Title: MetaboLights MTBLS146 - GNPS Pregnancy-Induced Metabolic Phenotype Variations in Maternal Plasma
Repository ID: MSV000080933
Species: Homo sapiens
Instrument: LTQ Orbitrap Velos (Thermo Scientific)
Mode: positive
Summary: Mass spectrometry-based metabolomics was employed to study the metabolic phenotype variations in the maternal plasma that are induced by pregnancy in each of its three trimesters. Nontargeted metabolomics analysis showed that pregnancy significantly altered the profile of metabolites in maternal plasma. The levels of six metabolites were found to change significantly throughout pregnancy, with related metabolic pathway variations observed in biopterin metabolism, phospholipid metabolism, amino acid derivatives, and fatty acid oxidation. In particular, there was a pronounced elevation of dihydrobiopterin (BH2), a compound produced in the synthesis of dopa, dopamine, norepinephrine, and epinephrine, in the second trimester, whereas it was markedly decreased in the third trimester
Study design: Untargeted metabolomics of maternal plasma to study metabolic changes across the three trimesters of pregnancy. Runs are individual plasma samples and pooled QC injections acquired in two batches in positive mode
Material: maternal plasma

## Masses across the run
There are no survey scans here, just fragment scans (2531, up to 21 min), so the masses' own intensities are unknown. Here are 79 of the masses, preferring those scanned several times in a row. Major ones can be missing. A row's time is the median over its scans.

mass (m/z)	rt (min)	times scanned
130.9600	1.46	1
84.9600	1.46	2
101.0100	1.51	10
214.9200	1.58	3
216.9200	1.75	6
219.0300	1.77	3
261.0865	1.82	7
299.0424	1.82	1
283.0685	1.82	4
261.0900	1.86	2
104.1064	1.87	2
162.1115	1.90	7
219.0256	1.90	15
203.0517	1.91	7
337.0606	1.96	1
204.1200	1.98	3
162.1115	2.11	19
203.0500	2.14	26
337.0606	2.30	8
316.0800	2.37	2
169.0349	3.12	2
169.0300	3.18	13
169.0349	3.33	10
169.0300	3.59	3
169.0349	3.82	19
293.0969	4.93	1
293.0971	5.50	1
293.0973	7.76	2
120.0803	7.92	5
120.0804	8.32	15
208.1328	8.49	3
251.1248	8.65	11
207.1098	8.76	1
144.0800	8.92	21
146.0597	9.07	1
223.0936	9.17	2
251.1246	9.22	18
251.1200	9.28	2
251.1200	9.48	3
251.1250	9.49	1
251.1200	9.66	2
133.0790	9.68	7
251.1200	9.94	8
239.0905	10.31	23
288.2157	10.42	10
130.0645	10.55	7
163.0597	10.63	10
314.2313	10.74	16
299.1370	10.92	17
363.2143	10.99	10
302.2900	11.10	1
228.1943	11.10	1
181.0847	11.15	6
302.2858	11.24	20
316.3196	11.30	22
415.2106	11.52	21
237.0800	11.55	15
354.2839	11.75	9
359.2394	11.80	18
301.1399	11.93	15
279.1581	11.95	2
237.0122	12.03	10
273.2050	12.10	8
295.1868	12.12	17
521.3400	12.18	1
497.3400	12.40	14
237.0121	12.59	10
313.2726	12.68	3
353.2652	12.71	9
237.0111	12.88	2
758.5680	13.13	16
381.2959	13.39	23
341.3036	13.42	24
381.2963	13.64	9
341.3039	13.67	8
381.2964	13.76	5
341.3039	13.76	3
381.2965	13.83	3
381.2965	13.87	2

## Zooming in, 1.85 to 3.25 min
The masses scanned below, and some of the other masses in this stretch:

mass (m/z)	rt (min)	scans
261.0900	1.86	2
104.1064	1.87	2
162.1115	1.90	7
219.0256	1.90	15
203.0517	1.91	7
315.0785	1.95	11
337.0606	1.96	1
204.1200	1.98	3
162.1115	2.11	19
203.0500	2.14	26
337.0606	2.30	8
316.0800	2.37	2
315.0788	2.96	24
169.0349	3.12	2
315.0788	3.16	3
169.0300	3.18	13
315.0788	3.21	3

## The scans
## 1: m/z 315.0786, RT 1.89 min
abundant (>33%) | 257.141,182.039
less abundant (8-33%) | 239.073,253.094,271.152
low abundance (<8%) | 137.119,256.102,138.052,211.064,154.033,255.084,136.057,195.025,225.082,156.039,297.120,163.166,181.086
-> Tentative composition C10H16N2NaO8+. This scan alone may not settle the call. Much of the strong signal is not assigned to this ion.

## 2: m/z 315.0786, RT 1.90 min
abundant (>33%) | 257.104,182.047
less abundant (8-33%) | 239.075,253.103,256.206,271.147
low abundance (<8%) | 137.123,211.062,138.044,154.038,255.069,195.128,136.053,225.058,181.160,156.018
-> Tentative composition C10H16N2NaO8+. Much of the strong signal is not assigned to this ion.

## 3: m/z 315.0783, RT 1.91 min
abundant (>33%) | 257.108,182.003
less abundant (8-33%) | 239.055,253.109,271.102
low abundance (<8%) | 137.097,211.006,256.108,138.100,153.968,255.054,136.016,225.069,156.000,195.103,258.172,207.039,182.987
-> Tentative composition C10H16N2NaO8+. This scan alone may not settle the call. Much of the strong signal is not assigned to this ion.

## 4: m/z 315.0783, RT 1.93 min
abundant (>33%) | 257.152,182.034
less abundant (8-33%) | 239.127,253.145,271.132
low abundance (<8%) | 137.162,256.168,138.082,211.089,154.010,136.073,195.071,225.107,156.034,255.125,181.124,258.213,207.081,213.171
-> Tentative composition C10H16N2NaO8+. This scan alone may not settle the call. Much of the strong signal is not assigned to this ion.

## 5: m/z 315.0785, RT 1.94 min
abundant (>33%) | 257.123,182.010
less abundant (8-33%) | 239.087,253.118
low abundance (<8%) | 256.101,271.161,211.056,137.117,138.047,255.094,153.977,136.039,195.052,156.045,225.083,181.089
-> Tentative composition C10H16N2NaO8+. This scan alone may not settle the call. Much of the strong signal is not assigned to this ion.

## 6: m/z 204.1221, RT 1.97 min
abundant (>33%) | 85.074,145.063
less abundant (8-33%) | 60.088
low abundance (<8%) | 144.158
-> Composition C9H18NO4+; not identified further. This scan alone may not settle the call.

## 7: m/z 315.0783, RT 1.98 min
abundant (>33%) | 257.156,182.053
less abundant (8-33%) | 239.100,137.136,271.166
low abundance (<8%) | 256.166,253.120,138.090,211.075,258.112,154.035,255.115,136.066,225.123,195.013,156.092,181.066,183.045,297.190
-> Composition C10H16N2NaO8+; not identified further. This scan alone may not settle the call. Much of the strong signal is not assigned to this ion.

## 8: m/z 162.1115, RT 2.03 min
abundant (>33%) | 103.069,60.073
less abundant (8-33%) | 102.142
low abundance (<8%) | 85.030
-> Tentative composition C7H16NO3+. This scan alone may not settle the call. Much of the strong signal is not assigned to this ion.

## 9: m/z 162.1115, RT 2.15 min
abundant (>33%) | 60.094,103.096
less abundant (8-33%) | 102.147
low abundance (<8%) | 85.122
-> Tentative composition C7H16NO3+. This scan alone may not settle the call. Much of the strong signal is not assigned to this ion.

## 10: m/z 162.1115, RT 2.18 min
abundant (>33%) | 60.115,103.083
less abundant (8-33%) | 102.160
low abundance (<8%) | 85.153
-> Tentative composition C7H16NO3+. This scan alone may not settle the call. Much of the strong signal is not assigned to this ion.

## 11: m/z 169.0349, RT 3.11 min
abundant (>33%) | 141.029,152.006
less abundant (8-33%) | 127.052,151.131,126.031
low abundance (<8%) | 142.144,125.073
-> Tentative composition C5H5N4O3+. This scan alone may not settle the call.

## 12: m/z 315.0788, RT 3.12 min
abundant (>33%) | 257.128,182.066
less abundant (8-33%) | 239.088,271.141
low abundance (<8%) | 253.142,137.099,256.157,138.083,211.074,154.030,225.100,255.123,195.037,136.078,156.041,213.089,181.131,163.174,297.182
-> Tentative composition C10H16N2NaO8+. This scan alone may not settle the call. Much of the strong signal is not assigned to this ion.

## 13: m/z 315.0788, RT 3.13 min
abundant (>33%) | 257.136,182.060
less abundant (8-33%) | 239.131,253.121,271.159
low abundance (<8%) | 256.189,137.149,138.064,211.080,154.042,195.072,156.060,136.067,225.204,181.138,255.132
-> Tentative composition C10H16N2NaO8+. This scan alone may not settle the call. Much of the strong signal is not assigned to this ion.

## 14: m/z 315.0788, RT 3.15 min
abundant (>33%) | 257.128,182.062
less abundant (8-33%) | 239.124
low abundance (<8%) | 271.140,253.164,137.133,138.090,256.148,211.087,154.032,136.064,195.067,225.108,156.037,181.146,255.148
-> Tentative composition C10H16N2NaO8+. This scan alone may not settle the call. Much of the strong signal is not assigned to this ion.

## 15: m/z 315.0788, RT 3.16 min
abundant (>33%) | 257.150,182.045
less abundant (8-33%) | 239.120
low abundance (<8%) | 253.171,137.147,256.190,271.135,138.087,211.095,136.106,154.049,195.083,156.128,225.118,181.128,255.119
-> Tentative composition C10H16N2NaO8+. This scan alone may not settle the call. Much of the strong signal is not assigned to this ion.

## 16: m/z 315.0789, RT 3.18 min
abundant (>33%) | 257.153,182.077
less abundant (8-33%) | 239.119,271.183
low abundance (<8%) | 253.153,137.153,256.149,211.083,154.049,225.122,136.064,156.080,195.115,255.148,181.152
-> Tentative composition C10H16N2NaO8+. This scan alone may not settle the call. Much of the strong signal is not assigned to this ion.

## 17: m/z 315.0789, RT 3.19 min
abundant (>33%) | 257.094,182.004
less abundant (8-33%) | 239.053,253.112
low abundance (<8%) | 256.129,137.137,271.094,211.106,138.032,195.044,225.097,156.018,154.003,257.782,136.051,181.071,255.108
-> Tentative composition C10H16N2NaO8+. This scan alone may not settle the call. Much of the strong signal is not assigned to this ion.

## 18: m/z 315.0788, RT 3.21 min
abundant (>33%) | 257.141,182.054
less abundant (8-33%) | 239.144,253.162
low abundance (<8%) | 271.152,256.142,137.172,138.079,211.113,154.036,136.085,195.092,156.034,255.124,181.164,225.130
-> Composition C10H16N2NaO8+; not identified further. This scan alone may not settle the call. Much of the strong signal is not assigned to this ion.

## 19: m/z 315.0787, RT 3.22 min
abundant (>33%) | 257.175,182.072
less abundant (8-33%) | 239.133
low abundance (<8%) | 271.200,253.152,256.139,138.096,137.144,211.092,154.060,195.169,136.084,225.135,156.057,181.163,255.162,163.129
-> Tentative composition C10H16N2NaO8+. This scan alone may not settle the call. Much of the strong signal is not assigned to this ion.

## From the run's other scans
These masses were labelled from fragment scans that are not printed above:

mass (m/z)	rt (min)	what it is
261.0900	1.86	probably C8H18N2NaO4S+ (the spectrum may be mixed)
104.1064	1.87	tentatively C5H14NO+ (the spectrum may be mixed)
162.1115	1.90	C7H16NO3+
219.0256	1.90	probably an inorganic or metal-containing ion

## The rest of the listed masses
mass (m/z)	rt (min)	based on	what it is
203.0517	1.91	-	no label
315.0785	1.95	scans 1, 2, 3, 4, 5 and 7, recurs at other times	tentatively C10H16N2NaO8+ (the spectrum may be mixed) (perhaps background, or a peak's tail)
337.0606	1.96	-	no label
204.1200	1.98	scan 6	probably C9H18NO4+
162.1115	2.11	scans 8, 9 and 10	tentatively C7H16NO3+ (the spectrum may be mixed)
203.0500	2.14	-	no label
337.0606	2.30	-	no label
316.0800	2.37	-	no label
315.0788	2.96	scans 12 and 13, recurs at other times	tentatively C10H16N2NaO8+ (the spectrum may be mixed) (perhaps background, or a peak's tail)
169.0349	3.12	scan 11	tentatively C5H5N4O3+
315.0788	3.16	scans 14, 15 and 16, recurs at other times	tentatively C10H16N2NaO8+ (the spectrum may be mixed) (perhaps background, or a peak's tail)
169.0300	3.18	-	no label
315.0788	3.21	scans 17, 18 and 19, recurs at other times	tentatively C10H16N2NaO8+ (the spectrum may be mixed) (perhaps background, or a peak's tail)